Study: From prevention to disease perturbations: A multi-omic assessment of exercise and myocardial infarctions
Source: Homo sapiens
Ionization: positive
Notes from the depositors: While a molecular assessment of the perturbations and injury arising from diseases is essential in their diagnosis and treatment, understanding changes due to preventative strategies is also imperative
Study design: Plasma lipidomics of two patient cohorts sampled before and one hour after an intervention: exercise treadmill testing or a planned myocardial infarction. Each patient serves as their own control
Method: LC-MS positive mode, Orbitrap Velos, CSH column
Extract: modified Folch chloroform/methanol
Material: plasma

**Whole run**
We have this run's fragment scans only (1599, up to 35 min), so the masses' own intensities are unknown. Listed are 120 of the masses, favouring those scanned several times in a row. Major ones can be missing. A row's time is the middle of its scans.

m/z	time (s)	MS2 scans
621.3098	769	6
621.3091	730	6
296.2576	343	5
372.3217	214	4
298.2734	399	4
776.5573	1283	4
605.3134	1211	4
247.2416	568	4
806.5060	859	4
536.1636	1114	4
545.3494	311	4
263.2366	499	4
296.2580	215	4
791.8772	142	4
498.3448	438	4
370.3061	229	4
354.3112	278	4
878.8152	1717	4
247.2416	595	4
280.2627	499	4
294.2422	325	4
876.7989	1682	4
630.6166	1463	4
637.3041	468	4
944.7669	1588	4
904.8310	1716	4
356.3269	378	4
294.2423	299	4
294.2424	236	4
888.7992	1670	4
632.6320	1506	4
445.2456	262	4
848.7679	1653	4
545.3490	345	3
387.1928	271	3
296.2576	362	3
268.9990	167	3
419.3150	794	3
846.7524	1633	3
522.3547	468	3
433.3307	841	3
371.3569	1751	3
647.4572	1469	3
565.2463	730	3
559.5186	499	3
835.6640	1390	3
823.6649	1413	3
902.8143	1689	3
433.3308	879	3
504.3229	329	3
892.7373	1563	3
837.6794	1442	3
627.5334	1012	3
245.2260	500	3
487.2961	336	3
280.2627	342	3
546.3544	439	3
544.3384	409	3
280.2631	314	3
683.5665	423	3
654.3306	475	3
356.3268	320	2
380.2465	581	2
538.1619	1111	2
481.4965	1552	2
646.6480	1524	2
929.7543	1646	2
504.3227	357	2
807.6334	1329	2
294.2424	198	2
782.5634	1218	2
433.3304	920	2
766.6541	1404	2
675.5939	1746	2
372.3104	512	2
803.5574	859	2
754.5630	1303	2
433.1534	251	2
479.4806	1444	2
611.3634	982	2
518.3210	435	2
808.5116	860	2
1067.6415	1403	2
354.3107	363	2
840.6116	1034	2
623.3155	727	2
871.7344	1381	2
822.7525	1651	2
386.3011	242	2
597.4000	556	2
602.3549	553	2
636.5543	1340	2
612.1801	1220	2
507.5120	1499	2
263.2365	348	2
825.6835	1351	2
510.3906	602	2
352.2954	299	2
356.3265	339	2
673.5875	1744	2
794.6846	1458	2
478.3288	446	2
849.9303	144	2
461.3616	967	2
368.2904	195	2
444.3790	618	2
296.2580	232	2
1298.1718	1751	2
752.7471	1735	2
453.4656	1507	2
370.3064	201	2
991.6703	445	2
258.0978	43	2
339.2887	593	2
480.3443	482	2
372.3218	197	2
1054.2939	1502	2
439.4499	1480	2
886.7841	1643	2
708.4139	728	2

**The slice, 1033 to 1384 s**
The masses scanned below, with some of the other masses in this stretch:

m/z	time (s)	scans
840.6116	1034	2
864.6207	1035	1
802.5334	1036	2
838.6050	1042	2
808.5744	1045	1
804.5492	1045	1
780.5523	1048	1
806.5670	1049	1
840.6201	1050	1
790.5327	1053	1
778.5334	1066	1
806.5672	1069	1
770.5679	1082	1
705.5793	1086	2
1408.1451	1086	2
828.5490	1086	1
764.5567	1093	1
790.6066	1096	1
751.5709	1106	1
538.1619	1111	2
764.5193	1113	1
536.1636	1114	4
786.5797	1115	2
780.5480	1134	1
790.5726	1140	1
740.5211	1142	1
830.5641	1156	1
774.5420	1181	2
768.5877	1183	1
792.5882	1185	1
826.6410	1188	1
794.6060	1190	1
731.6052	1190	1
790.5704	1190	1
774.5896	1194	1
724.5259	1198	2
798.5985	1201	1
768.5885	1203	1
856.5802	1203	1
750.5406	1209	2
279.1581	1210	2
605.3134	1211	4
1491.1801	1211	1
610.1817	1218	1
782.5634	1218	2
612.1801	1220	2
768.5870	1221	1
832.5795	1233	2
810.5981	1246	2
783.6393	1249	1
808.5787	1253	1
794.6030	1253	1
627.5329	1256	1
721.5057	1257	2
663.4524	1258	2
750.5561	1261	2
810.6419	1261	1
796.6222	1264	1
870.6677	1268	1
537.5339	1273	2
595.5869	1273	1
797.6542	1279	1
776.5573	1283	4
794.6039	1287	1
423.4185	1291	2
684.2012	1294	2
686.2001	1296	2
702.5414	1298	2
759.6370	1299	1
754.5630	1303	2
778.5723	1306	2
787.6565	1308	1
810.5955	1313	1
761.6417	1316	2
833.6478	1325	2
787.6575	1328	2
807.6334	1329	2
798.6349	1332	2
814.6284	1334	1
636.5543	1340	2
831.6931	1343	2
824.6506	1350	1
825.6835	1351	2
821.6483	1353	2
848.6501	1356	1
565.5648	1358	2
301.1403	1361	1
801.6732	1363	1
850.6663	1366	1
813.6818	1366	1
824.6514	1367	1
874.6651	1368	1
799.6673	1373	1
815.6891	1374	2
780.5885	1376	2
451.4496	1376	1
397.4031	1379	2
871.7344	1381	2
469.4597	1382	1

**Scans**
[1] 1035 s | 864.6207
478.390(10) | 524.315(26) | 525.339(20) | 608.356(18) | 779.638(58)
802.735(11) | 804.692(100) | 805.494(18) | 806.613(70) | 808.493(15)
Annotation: Ion formula probably C46H90NO11S+. A better scan would help confirm this.

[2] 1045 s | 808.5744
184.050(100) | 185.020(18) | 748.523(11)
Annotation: Ion formula probably C46H81NO8P+. The selected precursor is its M+2 isotope peak. Confidence 0.53.

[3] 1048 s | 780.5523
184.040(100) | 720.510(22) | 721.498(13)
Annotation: Likely formula C44H78NO8P ([M+H]+, ion C44H79NO8P+). Confidence 0.81.
Annotated peaks: 184.040 C11H6NO2+; 720.510 C42H73O7P+•

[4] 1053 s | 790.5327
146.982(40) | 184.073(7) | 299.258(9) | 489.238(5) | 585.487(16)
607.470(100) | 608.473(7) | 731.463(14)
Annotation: Likely formula C43H78NO8P ([M+Na]+, ion C43H78NNaO8P+). Confidence 0.85.
Annotated peaks: 146.982 C2H5NaO4P+; 299.258 C18H35O3+; 489.238 C25H39NaO6P+; 731.463 C40H69NaO8P+ loss of C3H9N

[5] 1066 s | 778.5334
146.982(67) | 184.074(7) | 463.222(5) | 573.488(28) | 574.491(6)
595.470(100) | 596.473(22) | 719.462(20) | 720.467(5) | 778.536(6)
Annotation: Ion formula probably C42H78NNaO8P+. Confidence 0.51.
Annotated peaks: 146.982 C2H5NaO4P+; 463.222 C23H37NaO6P+; 719.462 C39H69NaO8P+ loss of C3H9N; 778.536 precursor

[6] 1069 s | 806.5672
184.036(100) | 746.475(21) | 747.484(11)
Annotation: Likely formula C46H80NO8P ([M+H]+, ion C46H81NO8P+). Confidence 0.79.
Annotated peaks: 184.036 C4H11NO5P+

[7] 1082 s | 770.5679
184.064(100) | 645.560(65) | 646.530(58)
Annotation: Ion formula probably C43H81NO8P+. Confidence 0.64. Class: Glycerophospholipids.
Annotated peaks: 645.560 C38H78O5P+

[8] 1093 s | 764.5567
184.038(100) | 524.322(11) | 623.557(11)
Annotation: A weak lead: PC 36:4, C44H80NO8P, [M+H-H2O]+. A better scan would help confirm this. Confidence 0.66.
Annotated peaks: 184.038 C4H11NO5P+

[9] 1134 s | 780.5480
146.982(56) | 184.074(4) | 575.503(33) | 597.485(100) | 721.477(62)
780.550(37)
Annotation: Likely formula C42H80NO8P ([M+Na]+, ion C42H80NNaO8P+). Confidence 0.83.
Annotated peaks: 146.982 C2H5NaO4P+; 721.477 C39H71NaO8P+ loss of C3H9N; 780.550 precursor

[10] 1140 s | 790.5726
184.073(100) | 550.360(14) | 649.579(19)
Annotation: Lipid: PC O-38:7 (C46H80NO7P, [M+H]+).
Annotated peaks: 184.073 C5H15NO4P+; 649.579 C44H75NO2+•

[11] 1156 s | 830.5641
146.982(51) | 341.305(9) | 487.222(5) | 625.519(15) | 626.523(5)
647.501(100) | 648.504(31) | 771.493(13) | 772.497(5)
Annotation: Likely formula C46H82NO8P ([M+Na]+, ion C46H82NNaO8P+). Confidence 0.76. Class: Glycerophospholipids.
Annotated peaks: 146.982 C2H5NaO4P+; 341.305 C21H41O3+; 487.222 C25H37NaO6P+; 771.493 C43H73NaO8P+ loss of C3H9N

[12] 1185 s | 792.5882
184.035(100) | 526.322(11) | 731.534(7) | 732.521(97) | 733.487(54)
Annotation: Ion formula probably C46H83NO7P+. A better scan would help confirm this. Some main peaks are unassigned, so the spectrum may be mixed.

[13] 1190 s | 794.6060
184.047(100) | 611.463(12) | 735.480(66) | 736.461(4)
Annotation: Ion formula C46H85NO7P+; adduct and structure open. A better scan would help confirm this. Some main peaks are unassigned, so the spectrum may be mixed.

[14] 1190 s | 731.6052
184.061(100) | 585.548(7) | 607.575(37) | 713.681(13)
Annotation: Ion formula probably C41H84N2O6P+.

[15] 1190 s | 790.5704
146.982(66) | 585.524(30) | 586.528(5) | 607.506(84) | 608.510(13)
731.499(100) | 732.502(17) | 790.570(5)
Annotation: Likely formula C44H82NO7P ([M+Na]+, ion C44H82NNaO7P+). Confidence 0.74.
Annotated peaks: 146.982 C2H5NaO4P+; 731.499 C41H73NaO7P+ loss of C3H9N; 790.570 precursor

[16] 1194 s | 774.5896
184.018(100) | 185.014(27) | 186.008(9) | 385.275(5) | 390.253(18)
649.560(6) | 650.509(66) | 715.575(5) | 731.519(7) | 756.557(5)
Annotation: Ion formula probably C46H80NO8+. A better scan would help confirm this. Some main peaks are unassigned, so the spectrum may be mixed.

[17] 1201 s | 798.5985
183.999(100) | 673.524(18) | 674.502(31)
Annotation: Ion formula probably C45H85NO8P+. A better scan would help confirm this.

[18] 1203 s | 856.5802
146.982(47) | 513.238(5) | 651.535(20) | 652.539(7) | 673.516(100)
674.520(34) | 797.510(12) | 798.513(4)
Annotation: A weak lead: PC 40:6, C48H84NO8P, [M+Na]+. Confidence 0.61.
Annotated peaks: 146.982 C2H5NaO4P+; 513.238 C27H39NaO6P+; 797.510 C45H75NaO8P+ loss of C3H9N

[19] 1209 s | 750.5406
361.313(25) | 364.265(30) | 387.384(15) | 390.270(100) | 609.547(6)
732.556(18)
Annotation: Ion formula C43H77NO7P+; adduct and structure open. A better scan would help confirm this. Confidence 0.98.
Annotated peaks: 387.384 C24H51O3+

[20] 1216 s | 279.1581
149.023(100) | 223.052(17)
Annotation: Likely formula C16H22O4 ([M+H]+, ion C16H23O4+). Confidence 0.81.
Annotated peaks: 149.023 C8H5O3+
Candidates for C16H22O4 [M+H]+, with the chance of each: 0.27 Dibutyl phthalate, CCCCOC(=O)c1ccccc1C(=O)OCCCC; 0.07 Diisobutyl phthalate, CC(C)COC(=O)c1ccccc1C(=O)OCC(C)C; 0.06 Octyl hydrogen phthalate, CCCCCCCCOC(=O)c1ccccc1C(=O)O; 0.60 none of these

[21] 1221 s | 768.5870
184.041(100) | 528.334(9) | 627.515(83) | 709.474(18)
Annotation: Ion formula probably C44H83NO7P+. A better scan would help confirm this.

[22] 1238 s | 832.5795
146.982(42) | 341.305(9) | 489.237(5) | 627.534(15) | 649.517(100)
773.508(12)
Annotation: A weak lead: PC 38:4, C46H84NO8P, [M+Na]+. Confidence 0.50.
Annotated peaks: 146.982 C2H5NaO4P+; 341.305 C21H41O3+; 489.237 C25H39NaO6P+; 773.508 C43H75NaO8P+ loss of C3H9N

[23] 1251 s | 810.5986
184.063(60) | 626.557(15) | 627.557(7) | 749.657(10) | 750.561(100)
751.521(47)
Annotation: Ion formula probably C46H85NO8P+.

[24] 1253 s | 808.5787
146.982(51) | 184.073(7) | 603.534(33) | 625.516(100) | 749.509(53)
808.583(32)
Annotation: Ion formula probably C44H84NNaO8P+. Confidence 0.64.
Annotated peaks: 146.982 C2H5NaO4P+; 749.509 C41H75NaO8P+ loss of C3H9N; 808.583 precursor

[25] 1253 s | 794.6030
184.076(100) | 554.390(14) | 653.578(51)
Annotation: Ion formula probably C46H85NO7P+. Confidence 0.81.
Annotated peaks: 184.076 C12H10NO+

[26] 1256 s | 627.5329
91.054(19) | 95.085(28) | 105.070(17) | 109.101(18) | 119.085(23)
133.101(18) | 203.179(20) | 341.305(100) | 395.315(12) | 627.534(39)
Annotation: Ion formula probably C41H71O4+.
Annotated peaks: 91.054 C7H7+; 95.085 C7H11+; 105.070 C8H9+; 109.101 C8H13+; 119.085 C9H11+; 133.101 C10H13+; 203.179 C15H23+; 341.305 C21H41O3+; 395.315 C24H43O4+; 627.534 precursor

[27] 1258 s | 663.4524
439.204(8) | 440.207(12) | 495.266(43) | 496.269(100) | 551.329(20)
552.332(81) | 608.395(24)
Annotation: Likely Tris(2,4-di-tert-butylphenyl)phosphate, CC(C)(C)c1ccc(OP(=O)(Oc2ccc(C(C)(C)C)cc2C(C)(C)C)Oc2ccc(C(C)(C)C)cc2C(C)(C)C)c(C(C)(C)C)c1 (C42H63O4P, [M+H]+).

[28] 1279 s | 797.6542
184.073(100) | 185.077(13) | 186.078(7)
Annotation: Lipid SM 41:3;O2 (C46H89N2O6P, [M+H]+); chains and positions are not fixed. Confidence 0.94.
Annotated peaks: 184.073 C5H15NO4P+

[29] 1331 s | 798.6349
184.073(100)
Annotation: [M+H]+ of PC O-38:3, C46H88NO7P (rule-based lipid annotation).
Annotated peaks: 184.073 C5H15NO4P+

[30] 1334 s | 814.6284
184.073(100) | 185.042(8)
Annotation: Likely formula C46H88NO8P ([M+H]+, ion C46H89NO8P+). Confidence 0.95.
Annotated peaks: 184.073 C5H15NO4P+

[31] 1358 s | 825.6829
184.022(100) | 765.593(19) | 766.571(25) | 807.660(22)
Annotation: Ion formula C48H94N2O6P+; adduct and structure open. A better scan would help confirm this. Some main peaks are unassigned, so the spectrum may be mixed.

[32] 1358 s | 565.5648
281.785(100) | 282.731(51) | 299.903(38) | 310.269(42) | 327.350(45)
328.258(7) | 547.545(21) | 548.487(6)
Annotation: Ion formula C36H73N2O2+; adduct and structure open. A better scan would help confirm this. Some main peaks are unassigned, so the spectrum may be mixed.

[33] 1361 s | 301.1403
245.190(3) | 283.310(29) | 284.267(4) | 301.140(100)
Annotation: Ion formula probably C16H22NaO4+. A better scan would help confirm this.

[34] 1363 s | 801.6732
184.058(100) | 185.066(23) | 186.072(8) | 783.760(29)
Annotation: Ion formula probably C46H92N2O6P+. The selected precursor is its M+2 isotope peak.

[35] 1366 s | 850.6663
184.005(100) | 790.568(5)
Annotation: Ion formula probably C50H93NO7P+.

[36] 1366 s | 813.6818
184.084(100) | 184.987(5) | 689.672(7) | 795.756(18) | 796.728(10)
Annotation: Likely formula C47H93N2O6P ([M+H]+, ion C47H94N2O6P+). A better scan would help confirm this. Confidence 0.88.
Annotated peaks: 184.084 C8H12N2O3+•

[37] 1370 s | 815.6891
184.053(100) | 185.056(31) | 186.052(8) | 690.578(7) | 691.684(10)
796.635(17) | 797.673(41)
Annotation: Ion formula probably C47H94N2O6P+. The selected precursor is its M+2 isotope peak.

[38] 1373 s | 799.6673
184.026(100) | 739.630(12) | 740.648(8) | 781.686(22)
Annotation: Ion formula C46H92N2O6P+; adduct and structure open. A better scan would help confirm this.

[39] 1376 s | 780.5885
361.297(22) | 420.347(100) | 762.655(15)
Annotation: Ion formula C45H83NO7P+; adduct and structure open. A better scan would help confirm this. Confidence 0.97.
Annotated peaks: 361.297 C23H39NO2+•; 420.347 C26H46NO3+

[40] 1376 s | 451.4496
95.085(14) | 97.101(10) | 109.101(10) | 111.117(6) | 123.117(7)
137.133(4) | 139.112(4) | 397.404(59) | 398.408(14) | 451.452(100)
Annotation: Ion formula probably C30H59O2+. This ion alone may not settle the call. Confidence 0.63.
Annotated peaks: 95.085 C7H11+; 97.101 C7H13+; 109.101 C8H13+; 111.117 C8H15+; 123.117 C9H15+; 137.133 C10H17+; 139.112 C9H15O+; 397.404 C26H53O2+ loss of C4H6; 451.452 precursor

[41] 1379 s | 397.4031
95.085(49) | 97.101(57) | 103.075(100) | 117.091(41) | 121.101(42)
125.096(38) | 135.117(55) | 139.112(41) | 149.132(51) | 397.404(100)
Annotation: Ion formula probably C26H53O2+. Confidence 0.85.
Annotated peaks: 95.085 C7H11+; 97.101 C7H13+; 103.075 C5H11O2+; 117.091 C6H13O2+; 121.101 C9H13+; 125.096 C8H13O+; 135.117 C10H15+; 139.112 C9H15O+; 149.132 C11H17+; 397.404 precursor

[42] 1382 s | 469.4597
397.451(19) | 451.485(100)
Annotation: Ion formula probably C30H61O3+. A better scan would help confirm this. Some main peaks are unassigned, so the spectrum may be mixed.

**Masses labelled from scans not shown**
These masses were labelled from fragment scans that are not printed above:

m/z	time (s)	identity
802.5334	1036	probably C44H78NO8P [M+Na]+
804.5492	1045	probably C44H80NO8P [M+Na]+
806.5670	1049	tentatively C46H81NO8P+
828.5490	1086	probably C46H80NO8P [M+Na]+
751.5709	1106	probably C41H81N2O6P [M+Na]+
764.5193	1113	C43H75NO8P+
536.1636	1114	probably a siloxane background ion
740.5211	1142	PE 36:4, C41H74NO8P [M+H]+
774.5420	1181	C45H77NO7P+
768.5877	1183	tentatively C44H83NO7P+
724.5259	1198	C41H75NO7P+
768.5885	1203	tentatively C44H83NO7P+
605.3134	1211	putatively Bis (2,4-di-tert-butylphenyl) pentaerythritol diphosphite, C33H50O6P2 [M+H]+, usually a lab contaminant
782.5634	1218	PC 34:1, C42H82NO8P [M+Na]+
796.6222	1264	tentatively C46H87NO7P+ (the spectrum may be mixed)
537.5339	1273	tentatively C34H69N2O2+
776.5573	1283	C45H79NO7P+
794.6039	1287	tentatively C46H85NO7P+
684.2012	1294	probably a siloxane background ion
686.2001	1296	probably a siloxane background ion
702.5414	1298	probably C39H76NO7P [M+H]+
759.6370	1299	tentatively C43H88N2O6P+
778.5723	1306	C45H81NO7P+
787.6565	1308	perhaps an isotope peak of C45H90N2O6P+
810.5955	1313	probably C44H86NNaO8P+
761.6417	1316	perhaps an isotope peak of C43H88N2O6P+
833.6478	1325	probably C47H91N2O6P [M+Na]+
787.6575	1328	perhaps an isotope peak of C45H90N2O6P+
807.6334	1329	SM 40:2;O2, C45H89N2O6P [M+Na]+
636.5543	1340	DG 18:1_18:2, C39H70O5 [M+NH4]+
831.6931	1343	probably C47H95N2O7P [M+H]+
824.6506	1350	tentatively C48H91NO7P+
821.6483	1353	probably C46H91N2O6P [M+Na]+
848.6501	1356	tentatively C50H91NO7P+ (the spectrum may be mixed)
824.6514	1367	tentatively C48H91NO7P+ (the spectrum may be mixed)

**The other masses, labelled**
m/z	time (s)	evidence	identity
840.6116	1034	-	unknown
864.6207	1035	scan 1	tentatively C46H90NO11S+
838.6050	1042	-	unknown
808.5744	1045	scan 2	perhaps an isotope peak of C46H81NO8P+
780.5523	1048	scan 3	probably C44H78NO8P [M+H]+
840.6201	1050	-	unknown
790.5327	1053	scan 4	probably C43H78NO8P [M+Na]+
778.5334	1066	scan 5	tentatively C42H78NNaO8P+
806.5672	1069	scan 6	probably C46H80NO8P [M+H]+
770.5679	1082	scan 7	tentatively C43H81NO8P+
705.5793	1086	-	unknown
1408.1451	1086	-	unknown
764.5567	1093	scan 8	tentatively PC 36:4, C44H80NO8P [M+H-H2O]+
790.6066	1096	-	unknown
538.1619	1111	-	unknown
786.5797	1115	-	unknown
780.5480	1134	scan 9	probably C42H80NO8P [M+Na]+
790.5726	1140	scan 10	PC O-38:7, C46H80NO7P [M+H]+
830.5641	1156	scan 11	probably C46H82NO8P [M+Na]+
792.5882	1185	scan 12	tentatively C46H83NO7P+ (the spectrum may be mixed)
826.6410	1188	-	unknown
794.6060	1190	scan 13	probably C46H85NO7P+ (the spectrum may be mixed)
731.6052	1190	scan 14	tentatively C41H84N2O6P+
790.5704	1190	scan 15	probably C44H82NO7P [M+Na]+
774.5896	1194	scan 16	tentatively C46H80NO8+ (the spectrum may be mixed)
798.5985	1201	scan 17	tentatively C45H85NO8P+
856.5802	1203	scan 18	tentatively PC 40:6, C48H84NO8P [M+Na]+
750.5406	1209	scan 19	probably C43H77NO7P+
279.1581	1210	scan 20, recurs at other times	probably C16H22O4 [M+H]+ (perhaps background, or a peak's tail)
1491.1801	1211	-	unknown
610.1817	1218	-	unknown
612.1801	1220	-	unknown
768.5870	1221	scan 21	tentatively C44H83NO7P+
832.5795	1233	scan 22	tentatively PC 38:4, C46H84NO8P [M+Na]+
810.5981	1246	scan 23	tentatively C46H85NO8P+
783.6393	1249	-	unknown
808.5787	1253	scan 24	tentatively C44H84NNaO8P+
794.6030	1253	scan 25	tentatively C46H85NO7P+
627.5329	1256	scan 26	tentatively C41H71O4+
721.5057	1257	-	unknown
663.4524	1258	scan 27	likely Tris(2,4-di-tert-butylphenyl)phosphate, C42H63O4P [M+H]+, usually a lab contaminant
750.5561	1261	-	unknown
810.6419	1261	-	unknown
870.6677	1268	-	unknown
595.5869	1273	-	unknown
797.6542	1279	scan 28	SM 41:3;O2, C46H89N2O6P [M+H]+
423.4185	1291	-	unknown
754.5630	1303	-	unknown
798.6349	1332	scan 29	PC O-38:3, C46H88NO7P [M+H]+
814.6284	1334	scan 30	probably C46H88NO8P [M+H]+
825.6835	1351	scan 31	probably C48H94N2O6P+ (the spectrum may be mixed)
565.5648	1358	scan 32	probably C36H73N2O2+ (the spectrum may be mixed)
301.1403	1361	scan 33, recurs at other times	tentatively C16H22NaO4+ (perhaps background, or a peak's tail)
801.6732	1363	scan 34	perhaps an isotope peak of C46H92N2O6P+
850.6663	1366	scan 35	tentatively C50H93NO7P+
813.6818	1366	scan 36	probably C47H93N2O6P [M+H]+
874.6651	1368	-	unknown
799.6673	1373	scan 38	probably C46H92N2O6P+
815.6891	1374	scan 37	perhaps an isotope peak of C47H94N2O6P+
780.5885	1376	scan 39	probably C45H83NO7P+
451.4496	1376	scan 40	tentatively C30H59O2+
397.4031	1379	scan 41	tentatively C26H53O2+
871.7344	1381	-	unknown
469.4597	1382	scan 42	tentatively C30H61O3+ (the spectrum may be mixed)